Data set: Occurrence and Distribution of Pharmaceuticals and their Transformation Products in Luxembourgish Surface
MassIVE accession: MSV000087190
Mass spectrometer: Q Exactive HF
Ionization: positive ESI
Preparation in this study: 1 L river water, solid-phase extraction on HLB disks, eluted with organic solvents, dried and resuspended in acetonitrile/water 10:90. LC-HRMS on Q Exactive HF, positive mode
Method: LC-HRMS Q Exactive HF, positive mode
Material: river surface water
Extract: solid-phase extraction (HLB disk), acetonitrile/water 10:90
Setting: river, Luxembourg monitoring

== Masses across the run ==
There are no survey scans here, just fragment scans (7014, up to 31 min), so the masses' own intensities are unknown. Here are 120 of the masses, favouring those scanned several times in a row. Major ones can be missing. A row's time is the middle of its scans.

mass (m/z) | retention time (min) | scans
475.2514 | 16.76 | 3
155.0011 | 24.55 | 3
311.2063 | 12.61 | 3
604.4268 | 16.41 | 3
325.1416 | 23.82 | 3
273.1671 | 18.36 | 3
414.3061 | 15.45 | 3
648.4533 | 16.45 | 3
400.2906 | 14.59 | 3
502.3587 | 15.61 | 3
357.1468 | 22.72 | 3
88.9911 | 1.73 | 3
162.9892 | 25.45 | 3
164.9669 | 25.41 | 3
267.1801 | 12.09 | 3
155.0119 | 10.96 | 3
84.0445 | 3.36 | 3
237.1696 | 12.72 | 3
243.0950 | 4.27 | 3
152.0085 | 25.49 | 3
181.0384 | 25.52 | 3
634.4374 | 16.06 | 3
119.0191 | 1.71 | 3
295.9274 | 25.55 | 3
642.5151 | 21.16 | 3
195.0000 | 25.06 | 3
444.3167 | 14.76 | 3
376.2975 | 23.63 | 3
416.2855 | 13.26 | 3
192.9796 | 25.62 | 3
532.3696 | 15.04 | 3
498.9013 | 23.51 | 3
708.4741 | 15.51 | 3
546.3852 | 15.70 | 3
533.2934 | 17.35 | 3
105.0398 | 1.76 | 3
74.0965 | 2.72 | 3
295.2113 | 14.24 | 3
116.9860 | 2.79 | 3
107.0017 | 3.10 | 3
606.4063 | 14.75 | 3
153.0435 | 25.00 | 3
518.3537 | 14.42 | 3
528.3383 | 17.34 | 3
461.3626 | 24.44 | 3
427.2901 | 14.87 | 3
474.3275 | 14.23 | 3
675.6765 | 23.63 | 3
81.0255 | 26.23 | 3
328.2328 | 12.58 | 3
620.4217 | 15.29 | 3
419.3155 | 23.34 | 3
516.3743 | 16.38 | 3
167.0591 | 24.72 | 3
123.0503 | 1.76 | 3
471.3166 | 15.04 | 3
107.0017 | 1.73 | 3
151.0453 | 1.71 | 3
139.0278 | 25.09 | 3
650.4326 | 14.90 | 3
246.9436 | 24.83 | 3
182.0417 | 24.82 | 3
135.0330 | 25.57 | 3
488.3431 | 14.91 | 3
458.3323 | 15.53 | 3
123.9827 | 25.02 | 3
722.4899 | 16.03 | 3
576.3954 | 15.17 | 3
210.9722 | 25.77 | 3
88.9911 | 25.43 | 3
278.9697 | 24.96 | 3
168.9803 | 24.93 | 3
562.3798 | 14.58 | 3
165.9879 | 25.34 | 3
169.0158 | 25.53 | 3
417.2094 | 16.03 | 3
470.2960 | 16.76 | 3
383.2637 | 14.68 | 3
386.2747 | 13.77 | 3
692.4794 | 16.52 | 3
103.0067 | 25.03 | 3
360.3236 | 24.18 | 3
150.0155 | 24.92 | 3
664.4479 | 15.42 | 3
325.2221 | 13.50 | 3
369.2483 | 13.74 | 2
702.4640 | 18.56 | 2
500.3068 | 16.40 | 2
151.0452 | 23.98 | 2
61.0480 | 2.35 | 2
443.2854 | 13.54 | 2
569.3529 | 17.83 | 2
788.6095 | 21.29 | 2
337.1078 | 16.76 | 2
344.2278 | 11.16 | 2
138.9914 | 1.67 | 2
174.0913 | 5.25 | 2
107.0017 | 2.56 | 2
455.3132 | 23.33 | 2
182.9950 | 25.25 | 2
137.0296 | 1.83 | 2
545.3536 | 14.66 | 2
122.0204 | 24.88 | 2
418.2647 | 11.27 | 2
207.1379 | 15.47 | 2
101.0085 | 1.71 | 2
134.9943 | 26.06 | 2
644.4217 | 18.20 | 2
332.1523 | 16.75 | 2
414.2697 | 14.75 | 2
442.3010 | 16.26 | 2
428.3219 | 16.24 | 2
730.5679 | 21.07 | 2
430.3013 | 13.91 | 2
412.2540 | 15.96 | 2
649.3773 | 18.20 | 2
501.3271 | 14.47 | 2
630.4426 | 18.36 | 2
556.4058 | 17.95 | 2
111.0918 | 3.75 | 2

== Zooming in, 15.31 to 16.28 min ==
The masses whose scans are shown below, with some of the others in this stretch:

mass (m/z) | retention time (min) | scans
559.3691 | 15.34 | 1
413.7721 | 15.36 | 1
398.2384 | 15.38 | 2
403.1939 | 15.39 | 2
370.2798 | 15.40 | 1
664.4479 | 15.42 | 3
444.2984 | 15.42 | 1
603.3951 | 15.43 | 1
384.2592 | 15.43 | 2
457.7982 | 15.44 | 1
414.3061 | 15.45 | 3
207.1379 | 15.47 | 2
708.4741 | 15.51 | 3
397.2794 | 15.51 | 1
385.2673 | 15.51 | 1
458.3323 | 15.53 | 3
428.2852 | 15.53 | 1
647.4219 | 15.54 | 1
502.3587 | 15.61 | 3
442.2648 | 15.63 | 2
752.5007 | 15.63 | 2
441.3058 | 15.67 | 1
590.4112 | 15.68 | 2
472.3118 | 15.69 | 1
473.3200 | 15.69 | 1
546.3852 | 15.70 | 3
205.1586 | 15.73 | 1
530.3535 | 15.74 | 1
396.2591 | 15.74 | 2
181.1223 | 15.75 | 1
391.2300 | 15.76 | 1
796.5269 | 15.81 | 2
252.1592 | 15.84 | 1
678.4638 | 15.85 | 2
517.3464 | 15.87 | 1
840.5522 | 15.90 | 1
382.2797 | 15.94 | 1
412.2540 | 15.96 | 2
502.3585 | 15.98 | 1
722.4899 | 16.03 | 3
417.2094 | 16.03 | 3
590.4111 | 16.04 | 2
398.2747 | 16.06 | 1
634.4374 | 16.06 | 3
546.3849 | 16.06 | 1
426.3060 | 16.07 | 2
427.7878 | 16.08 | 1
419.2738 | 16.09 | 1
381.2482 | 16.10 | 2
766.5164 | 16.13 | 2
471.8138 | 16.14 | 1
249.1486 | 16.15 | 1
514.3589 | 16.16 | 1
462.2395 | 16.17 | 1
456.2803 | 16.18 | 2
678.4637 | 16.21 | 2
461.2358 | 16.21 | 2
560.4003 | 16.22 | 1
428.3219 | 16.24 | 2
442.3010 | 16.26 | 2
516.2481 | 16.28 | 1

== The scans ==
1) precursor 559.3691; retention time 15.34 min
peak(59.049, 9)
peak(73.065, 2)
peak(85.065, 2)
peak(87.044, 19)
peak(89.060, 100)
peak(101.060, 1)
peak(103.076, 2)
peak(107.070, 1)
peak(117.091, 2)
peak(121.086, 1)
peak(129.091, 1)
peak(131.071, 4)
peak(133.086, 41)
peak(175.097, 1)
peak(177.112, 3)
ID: Ion formula probably C26H55O12+. Confidence 0.85. Likely class: Organooxygen compounds.
Assigned peaks: 59.049 C3H7O+; 87.044 C4H7O2+; 89.060 C4H9O2+; 131.071 C6H11O3+; 133.086 C6H13O3+

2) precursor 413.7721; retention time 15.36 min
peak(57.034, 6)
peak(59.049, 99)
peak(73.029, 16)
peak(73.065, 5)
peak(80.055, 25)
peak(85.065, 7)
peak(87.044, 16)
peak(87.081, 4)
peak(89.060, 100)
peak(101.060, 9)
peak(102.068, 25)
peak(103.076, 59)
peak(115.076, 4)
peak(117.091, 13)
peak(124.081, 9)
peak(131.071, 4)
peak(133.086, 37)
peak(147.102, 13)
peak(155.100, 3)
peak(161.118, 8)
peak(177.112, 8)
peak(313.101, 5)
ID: Low-mass fragments fit 161.118 C8H17O3+, 147.102 C7H15O3+, 133.086 C6H13O3+, 117.091 C6H13O2+, 103.076 C5H11O2+, 101.060 C5H9O2+, 89.060 C4H9O2+, 87.044 C4H7O2+, 85.065 C5H9O+, 73.029 C3H5O2+, 59.049 C3H7O+, 57.034 C3H5O+. Possible markers: 133.086 (polyethylene glycol unit), 89.060 (polyethylene glycol unit). No confident formula. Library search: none.

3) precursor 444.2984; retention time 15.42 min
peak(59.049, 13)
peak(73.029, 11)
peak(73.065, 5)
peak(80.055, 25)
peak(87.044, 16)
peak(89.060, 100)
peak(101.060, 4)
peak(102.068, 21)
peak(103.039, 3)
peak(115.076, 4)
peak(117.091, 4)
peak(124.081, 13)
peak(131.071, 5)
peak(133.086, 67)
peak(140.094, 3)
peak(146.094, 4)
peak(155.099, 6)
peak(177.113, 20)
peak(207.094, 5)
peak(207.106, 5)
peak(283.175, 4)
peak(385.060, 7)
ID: Low-mass fragments fit 133.086 C6H13O3+, 89.060 C4H9O2+, 87.044 C4H7O2+, 73.029 C3H5O2+, 59.049 C3H7O+. Possible markers: 133.086 (polyethylene glycol unit), 89.060 (polyethylene glycol unit). No confident formula. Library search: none.

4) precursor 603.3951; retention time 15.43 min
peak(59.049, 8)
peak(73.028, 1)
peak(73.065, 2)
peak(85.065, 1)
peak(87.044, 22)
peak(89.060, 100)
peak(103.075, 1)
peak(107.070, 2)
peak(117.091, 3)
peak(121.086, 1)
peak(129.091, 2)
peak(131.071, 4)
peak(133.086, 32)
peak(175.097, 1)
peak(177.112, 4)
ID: [M+H]+ of C28H58O13; a weak lead is OCCOCCOCCOCCOCCOCCCCOCCCCOCCOCCOCCOCCOCCO or something close to it. Confidence 0.51.
Assigned peaks: 59.049 C3H7O+; 87.044 C4H7O2+; 89.060 C4H9O2+; 131.071 C6H11O3+; 133.086 C6H13O3+

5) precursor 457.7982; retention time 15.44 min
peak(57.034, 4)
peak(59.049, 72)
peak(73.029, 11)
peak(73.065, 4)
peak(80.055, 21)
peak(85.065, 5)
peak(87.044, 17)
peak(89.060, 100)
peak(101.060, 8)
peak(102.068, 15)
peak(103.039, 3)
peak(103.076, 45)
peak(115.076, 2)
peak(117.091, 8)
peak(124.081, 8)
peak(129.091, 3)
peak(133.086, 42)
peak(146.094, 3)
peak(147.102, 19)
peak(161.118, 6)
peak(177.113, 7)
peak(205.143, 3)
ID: Low-mass fragments fit 161.118 C8H17O3+, 133.086 C6H13O3+, 117.091 C6H13O2+, 103.076 C5H11O2+, 101.060 C5H9O2+, 89.060 C4H9O2+, 87.044 C4H7O2+, 73.029 C3H5O2+, 59.049 C3H7O+. Possible markers: 133.086 (polyethylene glycol unit), 89.060 (polyethylene glycol unit). No confident formula. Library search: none.

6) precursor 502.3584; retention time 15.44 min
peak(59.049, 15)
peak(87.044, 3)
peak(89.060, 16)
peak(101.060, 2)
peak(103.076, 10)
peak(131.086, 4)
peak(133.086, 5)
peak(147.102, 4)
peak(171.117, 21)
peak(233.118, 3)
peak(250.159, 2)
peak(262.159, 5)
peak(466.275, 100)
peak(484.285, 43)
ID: Composition C23H52NO10+; not identified further. This scan alone may not settle the call. Much of the strong signal is not assigned to this ion.

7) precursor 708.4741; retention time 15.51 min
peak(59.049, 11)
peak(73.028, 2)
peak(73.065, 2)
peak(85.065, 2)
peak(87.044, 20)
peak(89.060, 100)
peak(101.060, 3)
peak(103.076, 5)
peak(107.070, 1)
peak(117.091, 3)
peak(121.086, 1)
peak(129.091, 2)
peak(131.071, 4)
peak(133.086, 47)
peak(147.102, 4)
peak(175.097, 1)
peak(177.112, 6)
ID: Likely formula C32H66O15 ([M+NH4]+, ion C32H70NO15+). Confidence 0.85. Likely class: Organooxygen compounds.
Assigned peaks: 59.049 C3H7O+; 87.044 C4H7O2+; 89.060 C4H9O2+; 103.076 C5H11O2+; 131.071 C6H11O3+; 133.086 C6H13O3+; 177.112 C8H17O4+

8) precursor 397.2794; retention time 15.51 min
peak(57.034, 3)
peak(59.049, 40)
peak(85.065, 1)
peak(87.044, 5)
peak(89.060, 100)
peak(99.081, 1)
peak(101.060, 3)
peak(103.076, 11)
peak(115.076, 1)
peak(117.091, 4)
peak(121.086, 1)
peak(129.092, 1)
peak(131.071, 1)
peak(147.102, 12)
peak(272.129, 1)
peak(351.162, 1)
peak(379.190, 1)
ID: Likely formula C19H40O8 ([M+H]+, ion C19H41O8+). Confidence 0.85. Likely class: Organooxygen compounds.
Assigned peaks: 59.049 C3H7O+; 87.044 C4H7O2+; 89.060 C4H9O2+; 103.076 C5H11O2+; 117.091 C6H13O2+; 147.102 C7H15O3+

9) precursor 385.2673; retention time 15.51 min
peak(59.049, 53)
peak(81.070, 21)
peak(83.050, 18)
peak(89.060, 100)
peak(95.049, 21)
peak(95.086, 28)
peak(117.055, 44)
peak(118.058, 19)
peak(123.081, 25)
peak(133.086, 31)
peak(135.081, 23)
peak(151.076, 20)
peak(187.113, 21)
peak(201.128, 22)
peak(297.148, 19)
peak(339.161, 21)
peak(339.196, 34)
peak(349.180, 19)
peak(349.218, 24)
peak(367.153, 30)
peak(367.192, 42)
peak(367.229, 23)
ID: Low-mass fragments fit 135.081 C9H11O+, 133.086 C6H13O3+, 123.081 C8H11O+, 117.055 C5H9O3+, 95.086 C7H11+, 95.049 C6H7O+, 89.060 C4H9O2+, 83.050 C5H7O+, 81.070 C6H9+, 59.049 C3H7O+. Possible markers: 133.086 (polyethylene glycol unit), 89.060 (polyethylene glycol unit). No confident formula. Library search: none.

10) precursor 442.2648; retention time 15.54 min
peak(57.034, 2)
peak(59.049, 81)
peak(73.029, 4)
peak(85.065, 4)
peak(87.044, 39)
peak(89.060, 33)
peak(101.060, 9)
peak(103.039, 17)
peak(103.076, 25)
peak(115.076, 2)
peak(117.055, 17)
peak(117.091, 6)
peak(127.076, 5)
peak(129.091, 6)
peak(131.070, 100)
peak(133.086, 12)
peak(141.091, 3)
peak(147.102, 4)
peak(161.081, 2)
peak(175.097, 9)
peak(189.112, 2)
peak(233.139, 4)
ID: Likely formula C19H36O10 ([M+NH4]+, ion C19H40NO10+). Confidence 0.90.
Assigned peaks: 59.049 C3H7O+; 73.029 C3H5O2+; 87.044 C4H7O2+; 89.060 C4H9O2+; 101.060 C5H9O2+; 103.039 C4H7O3+; 103.076 C5H11O2+; 117.055 C5H9O3+; 117.091 C6H13O2+; 127.076 C7H11O2+; 129.091 C7H13O2+; 131.070 C6H11O3+; 133.086 C6H13O3+; 147.102 C7H15O3+; 175.097 C8H15O4+

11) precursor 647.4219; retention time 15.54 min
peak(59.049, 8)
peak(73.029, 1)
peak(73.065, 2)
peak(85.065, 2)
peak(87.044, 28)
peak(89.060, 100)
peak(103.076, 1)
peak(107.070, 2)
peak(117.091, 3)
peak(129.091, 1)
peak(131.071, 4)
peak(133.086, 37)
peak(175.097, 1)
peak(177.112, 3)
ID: Ion formula probably C30H63O14+. Confidence 0.80.
Assigned peaks: 59.049 C3H7O+; 87.044 C4H7O2+; 89.060 C4H9O2+; 131.071 C6H11O3+; 133.086 C6H13O3+

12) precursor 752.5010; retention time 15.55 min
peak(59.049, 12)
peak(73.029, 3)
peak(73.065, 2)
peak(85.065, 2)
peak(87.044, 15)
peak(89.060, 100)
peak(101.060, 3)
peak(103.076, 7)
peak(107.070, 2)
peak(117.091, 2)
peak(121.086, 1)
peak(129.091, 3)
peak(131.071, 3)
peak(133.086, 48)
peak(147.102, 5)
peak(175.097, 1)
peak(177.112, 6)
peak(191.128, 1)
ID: Likely formula C34H70O16 ([M+NH4]+, ion C34H74NO16+). Confidence 0.83.
Assigned peaks: 59.049 C3H7O+; 87.044 C4H7O2+; 89.060 C4H9O2+; 103.076 C5H11O2+; 133.086 C6H13O3+; 147.102 C7H15O3+; 177.112 C8H17O4+

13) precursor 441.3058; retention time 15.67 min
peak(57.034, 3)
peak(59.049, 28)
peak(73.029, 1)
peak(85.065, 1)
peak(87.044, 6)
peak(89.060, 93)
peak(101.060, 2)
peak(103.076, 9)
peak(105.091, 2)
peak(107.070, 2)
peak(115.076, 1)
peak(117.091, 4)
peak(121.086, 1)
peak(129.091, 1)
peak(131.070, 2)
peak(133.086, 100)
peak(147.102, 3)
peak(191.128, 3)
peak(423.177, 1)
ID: Likely formula C21H44O9 ([M+H]+, ion C21H45O9+). Confidence 0.82.
Assigned peaks: 59.049 C3H7O+; 87.044 C4H7O2+; 89.060 C4H9O2+; 103.076 C5H11O2+; 133.086 C6H13O3+

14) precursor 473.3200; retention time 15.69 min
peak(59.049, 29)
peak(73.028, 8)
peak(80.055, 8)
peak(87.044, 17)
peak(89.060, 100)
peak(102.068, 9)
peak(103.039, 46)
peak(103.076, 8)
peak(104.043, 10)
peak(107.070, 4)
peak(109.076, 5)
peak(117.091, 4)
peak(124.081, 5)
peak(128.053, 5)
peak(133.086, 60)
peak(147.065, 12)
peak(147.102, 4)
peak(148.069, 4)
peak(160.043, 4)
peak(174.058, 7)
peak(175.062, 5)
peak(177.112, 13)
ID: Low-mass fragments fit 109.076 C6H9N2+, 103.076 C5H11O2+, 103.039 C4H7O3+, 89.060 C4H9O2+, 87.044 C4H7O2+, 73.028 C3H5O2+, 59.049 C3H7O+. Possible markers: 89.060 (polyethylene glycol unit). No confident formula. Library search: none.

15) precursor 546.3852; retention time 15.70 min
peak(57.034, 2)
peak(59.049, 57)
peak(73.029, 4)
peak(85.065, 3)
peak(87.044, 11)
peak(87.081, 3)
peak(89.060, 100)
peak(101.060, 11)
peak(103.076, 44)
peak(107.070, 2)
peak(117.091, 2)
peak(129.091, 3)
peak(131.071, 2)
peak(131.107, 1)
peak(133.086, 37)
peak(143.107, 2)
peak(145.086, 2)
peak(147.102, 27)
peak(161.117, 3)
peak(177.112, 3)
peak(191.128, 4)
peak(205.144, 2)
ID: Ion formula probably C25H56NO11+. Confidence 0.61. Likely class: Organooxygen compounds.
Possible structures for C25H52O11 [M+NH4]+ (probability): CCCCOCCOCCOCCOCCOCCOCCOCCOCCOCCOCCOC: 0.24; not listed: 0.76
Assigned peaks: 59.049 C3H7O+; 87.044 C4H7O2+; 89.060 C4H9O2+; 101.060 C5H9O2+; 103.076 C5H11O2+; 133.086 C6H13O3+; 147.102 C7H15O3+; 191.128 C9H19O4+

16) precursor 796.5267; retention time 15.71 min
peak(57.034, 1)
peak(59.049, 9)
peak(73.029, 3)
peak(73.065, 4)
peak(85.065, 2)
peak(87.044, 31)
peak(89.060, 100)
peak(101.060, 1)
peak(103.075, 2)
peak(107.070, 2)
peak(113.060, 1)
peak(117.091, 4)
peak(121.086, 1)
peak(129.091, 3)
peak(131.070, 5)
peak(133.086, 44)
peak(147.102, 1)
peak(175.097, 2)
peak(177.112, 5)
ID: Likely formula C36H74O17 ([M+NH4]+, ion C36H78NO17+). Confidence 0.79. Likely class: Organooxygen compounds.
Assigned peaks: 59.049 C3H7O+; 87.044 C4H7O2+; 89.060 C4H9O2+; 117.091 C6H13O2+; 131.070 C6H11O3+; 133.086 C6H13O3+; 177.112 C8H17O4+

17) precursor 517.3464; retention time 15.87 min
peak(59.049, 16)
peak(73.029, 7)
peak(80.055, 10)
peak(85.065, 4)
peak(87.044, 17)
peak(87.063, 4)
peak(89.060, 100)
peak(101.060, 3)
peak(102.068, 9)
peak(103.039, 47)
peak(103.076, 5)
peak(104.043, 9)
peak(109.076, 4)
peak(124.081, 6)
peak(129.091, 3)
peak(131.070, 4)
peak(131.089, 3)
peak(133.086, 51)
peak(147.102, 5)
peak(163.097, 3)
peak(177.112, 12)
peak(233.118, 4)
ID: Low-mass fragments fit 133.086 C6H13O3+, 103.039 C4H7O3+, 89.060 C4H9O2+, 87.044 C4H7O2+, 73.029 C3H5O2+, 59.049 C3H7O+. Possible markers: 133.086 (polyethylene glycol unit), 89.060 (polyethylene glycol unit). No confident formula. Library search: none.

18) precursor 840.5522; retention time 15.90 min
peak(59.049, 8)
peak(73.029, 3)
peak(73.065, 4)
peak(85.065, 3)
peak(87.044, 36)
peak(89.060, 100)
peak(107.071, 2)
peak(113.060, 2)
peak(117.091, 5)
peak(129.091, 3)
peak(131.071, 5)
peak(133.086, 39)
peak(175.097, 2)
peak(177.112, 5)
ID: Ion formula probably C38H82NO18+. Confidence 0.57.
Assigned peaks: 59.049 C3H7O+; 87.044 C4H7O2+; 89.060 C4H9O2+; 117.091 C6H13O2+; 131.071 C6H11O3+; 133.086 C6H13O3+; 177.112 C8H17O4+

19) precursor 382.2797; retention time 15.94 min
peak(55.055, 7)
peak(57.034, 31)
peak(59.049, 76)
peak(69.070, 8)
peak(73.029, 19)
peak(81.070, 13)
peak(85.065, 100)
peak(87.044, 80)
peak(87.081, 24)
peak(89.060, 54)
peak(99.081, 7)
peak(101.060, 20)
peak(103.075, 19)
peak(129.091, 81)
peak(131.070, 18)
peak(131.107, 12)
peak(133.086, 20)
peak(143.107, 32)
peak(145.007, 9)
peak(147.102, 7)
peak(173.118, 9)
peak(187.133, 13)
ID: Likely formula C18H36O7 ([M+NH4]+, ion C18H40NO7+). Confidence 0.83.
Possible structures for C18H36O7 [M+NH4]+ (probability): C=CCOCCOCCOCCOCCOCCOCCOC(C)C: 0.28; C=CCOCCOCCOCCOCCOCCOCCOCCC (in silico): 0.04; not listed: 0.68
Assigned peaks: 55.055 C4H7+; 57.034 C3H5O+; 59.049 C3H7O+; 69.070 C5H9+; 73.029 C3H5O2+; 81.070 C6H9+; 85.065 C5H9O+; 87.044 C4H7O2+; 87.081 C5H11O+; 89.060 C4H9O2+; 99.081 C6H11O+; 101.060 C5H9O2+; 103.075 C5H11O2+; 129.091 C7H13O2+; 131.070 C6H11O3+; 131.107 C7H15O2+; 133.086 C6H13O3+; 143.107 C8H15O2+; 147.102 C7H15O3+; 173.118 C9H17O3+; 187.133 C10H19O3+

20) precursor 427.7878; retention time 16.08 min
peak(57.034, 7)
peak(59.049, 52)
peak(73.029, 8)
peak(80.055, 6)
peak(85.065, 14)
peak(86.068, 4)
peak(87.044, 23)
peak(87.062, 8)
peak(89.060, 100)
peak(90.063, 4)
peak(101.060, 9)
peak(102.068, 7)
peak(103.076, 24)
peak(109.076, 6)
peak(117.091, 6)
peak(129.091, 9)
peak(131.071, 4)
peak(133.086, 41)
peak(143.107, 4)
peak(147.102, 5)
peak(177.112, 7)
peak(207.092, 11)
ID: Low-mass fragments fit 147.102 C7H15O3+, 133.086 C6H13O3+, 117.091 C6H13O2+, 109.076 C6H9N2+, 103.076 C5H11O2+, 101.060 C5H9O2+, 89.060 C4H9O2+, 87.044 C4H7O2+, 85.065 C5H9O+, 73.029 C3H5O2+, 59.049 C3H7O+, 57.034 C3H5O+. Possible markers: 133.086 (polyethylene glycol unit), 89.060 (polyethylene glycol unit). No confident formula. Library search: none.

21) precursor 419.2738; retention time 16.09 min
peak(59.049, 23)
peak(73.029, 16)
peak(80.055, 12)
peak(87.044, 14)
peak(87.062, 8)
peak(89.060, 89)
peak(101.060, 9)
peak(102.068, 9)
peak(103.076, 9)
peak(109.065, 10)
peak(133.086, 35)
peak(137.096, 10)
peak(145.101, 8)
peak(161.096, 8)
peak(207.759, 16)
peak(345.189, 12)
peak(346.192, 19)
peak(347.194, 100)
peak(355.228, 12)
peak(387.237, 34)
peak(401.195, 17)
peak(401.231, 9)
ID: Low-mass fragments fit 145.101 C11H13+, 137.096 C9H13O+, 103.076 C5H11O2+, 101.060 C5H9O2+, 89.060 C4H9O2+, 87.044 C4H7O2+, 73.029 C3H5O2+, 59.049 C3H7O+. Possible markers: 89.060 (polyethylene glycol unit). No confident formula. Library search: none.

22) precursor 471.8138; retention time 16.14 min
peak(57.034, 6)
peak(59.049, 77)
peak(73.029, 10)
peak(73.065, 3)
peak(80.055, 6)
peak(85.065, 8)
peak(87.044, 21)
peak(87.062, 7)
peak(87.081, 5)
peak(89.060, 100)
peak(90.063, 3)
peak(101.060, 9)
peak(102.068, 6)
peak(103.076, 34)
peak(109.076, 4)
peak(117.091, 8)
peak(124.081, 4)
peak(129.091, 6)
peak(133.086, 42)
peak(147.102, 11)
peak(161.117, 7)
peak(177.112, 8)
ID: Low-mass fragments fit 147.102 C7H15O3+, 133.086 C6H13O3+, 129.091 C7H13O2+, 117.091 C6H13O2+, 103.076 C5H11O2+, 101.060 C5H9O2+, 89.060 C4H9O2+, 87.044 C4H7O2+, 85.065 C5H9O+, 73.029 C3H5O2+, 59.049 C3H7O+, 57.034 C3H5O+. Possible markers: 133.086 (polyethylene glycol unit), 89.060 (polyethylene glycol unit). No confident formula. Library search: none.

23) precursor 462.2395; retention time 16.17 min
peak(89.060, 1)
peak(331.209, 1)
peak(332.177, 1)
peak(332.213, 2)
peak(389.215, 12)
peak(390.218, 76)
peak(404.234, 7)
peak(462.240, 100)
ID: Composition C20H38NaO10+; not identified further. What was isolated is the M+1 isotope of that ion.

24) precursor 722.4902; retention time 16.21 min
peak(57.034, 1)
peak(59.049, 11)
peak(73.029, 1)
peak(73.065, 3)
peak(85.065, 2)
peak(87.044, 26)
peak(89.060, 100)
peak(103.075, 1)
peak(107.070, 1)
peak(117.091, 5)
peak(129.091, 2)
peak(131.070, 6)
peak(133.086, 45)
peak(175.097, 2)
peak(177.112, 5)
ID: Low-mass fragments fit 89.060 C4H9O2+, 87.044 C4H7O2+, 59.049 C3H7O+. Possible markers: 89.060 (polyethylene glycol unit). No confident formula. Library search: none.

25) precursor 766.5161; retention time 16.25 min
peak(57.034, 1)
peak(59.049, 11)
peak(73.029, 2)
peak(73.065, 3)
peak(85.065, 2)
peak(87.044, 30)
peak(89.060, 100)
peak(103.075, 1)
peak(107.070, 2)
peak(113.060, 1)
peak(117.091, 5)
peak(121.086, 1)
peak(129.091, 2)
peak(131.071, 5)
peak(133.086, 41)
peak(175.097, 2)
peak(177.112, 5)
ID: Likely formula C35H72O16 ([M+NH4]+, ion C35H76NO16+). Confidence 0.86.
Assigned peaks: 59.049 C3H7O+; 87.044 C4H7O2+; 89.060 C4H9O2+; 117.091 C6H13O2+; 131.071 C6H11O3+; 133.086 C6H13O3+; 177.112 C8H17O4+

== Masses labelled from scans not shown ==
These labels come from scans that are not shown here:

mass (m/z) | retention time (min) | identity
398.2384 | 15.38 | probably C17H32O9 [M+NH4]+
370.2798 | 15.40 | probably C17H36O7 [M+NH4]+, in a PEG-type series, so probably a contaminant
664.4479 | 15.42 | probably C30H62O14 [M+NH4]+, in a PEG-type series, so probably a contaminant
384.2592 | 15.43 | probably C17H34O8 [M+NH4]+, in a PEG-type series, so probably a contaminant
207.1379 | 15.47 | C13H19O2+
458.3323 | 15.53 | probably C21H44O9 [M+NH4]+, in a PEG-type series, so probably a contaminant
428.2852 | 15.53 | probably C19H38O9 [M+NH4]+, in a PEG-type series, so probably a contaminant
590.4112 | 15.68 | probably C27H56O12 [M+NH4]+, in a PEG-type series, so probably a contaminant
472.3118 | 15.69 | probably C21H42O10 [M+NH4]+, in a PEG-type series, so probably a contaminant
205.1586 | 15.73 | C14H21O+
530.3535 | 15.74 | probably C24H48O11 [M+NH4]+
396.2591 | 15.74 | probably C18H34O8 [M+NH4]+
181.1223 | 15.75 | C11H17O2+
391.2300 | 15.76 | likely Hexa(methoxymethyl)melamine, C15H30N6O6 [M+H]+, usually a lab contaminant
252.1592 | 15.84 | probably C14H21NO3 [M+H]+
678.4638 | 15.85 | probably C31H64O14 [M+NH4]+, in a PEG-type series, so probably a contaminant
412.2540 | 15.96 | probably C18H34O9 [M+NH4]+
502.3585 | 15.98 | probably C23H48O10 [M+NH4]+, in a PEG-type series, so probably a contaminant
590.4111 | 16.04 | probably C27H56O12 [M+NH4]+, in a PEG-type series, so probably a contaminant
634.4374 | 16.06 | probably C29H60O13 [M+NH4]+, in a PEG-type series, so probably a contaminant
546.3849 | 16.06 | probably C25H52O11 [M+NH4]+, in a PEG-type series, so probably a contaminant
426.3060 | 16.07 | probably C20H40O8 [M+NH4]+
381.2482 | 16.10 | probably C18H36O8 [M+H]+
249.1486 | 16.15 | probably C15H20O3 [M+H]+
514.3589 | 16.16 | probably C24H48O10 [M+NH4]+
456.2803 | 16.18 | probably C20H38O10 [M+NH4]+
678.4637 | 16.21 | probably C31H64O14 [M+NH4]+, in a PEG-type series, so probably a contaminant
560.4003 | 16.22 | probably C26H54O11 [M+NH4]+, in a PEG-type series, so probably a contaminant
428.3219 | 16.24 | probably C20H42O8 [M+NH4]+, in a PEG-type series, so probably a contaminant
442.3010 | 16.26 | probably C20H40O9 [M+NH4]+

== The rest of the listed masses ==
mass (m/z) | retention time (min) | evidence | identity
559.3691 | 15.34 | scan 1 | tentatively C26H55O12+, in a PEG-type series, so probably a contaminant
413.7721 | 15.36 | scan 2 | not assigned
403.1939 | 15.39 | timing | probably [M+Na]+ of the molecule that gives 398.2384 (C17H32O9)
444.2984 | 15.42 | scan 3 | not assigned
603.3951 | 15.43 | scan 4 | tentatively OCCOCCOCCOCCOCCOCCCCOCCCCOCCOCCOCCOCCOCCO or an isomer, C28H58O13 [M+H]+, usually a lab contaminant
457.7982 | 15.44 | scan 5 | not assigned
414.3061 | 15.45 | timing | probably [M+NH4]+ of the molecule that gives 397.2794 (C19H40O8)
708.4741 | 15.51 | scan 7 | probably C32H66O15 [M+NH4]+, in a PEG-type series, so probably a contaminant
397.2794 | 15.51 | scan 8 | probably C19H40O8 [M+H]+
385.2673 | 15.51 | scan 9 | not assigned
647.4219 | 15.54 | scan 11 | tentatively C30H63O14+, in a PEG-type series, so probably a contaminant
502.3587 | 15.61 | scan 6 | probably C23H52NO10+ (the spectrum may be mixed), in a PEG-type series, so probably a contaminant
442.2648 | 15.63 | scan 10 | probably C19H36O10 [M+NH4]+
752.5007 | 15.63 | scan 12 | probably C34H70O16 [M+NH4]+, in a PEG-type series, so probably a contaminant
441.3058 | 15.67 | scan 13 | probably C21H44O9 [M+H]+
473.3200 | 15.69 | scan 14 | not assigned
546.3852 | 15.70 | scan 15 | tentatively C25H56NO11+, in a PEG-type series, so probably a contaminant
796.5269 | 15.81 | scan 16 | probably C36H74O17 [M+NH4]+, in a PEG-type series, so probably a contaminant
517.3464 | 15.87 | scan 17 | not assigned
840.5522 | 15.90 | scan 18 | tentatively C38H82NO18+, in a PEG-type series, so probably a contaminant
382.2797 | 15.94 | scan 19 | probably C18H36O7 [M+NH4]+
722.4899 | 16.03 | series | probably a PEG-type polymer or detergent, in a series 44.026 Da apart in neutral mass
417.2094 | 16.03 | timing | probably [M+Na]+ of the molecule that gives 412.2540 (C18H34O9)
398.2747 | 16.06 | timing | probably [M+NH4]+ of the molecule that gives 381.2482 (C18H36O8)
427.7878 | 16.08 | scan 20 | not assigned
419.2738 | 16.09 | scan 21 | not assigned
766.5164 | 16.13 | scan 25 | probably C35H72O16 [M+NH4]+, in a PEG-type series, so probably a contaminant
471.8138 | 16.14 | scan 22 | not assigned
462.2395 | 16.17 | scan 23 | perhaps an isotope peak of C20H38NaO10+
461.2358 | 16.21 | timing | probably [M+Na]+ of the molecule that gives 456.2803 (C20H38O10)
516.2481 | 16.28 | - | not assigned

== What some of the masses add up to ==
- At 15.38 min, 2 masses probably come from one molecule, C17H32O9: 398.2384 [M+NH4]+ and 403.1939 [M+Na]+.
- At 15.51 min, 2 masses probably come from one molecule, C19H40O8: 397.2794 [M+H]+ and 414.3061 [M+NH4]+.
- At 15.96 min, 2 masses probably come from one molecule, C18H34O9: 412.2540 [M+NH4]+ and 417.2094 [M+Na]+.
- At 16.10 min, 2 masses probably come from one molecule, C18H36O8: 381.2482 [M+H]+ and 398.2747 [M+NH4]+.
- At 16.18 min, 2 masses probably come from one molecule, C20H38O10: 456.2803 [M+NH4]+ and 461.2358 [M+Na]+.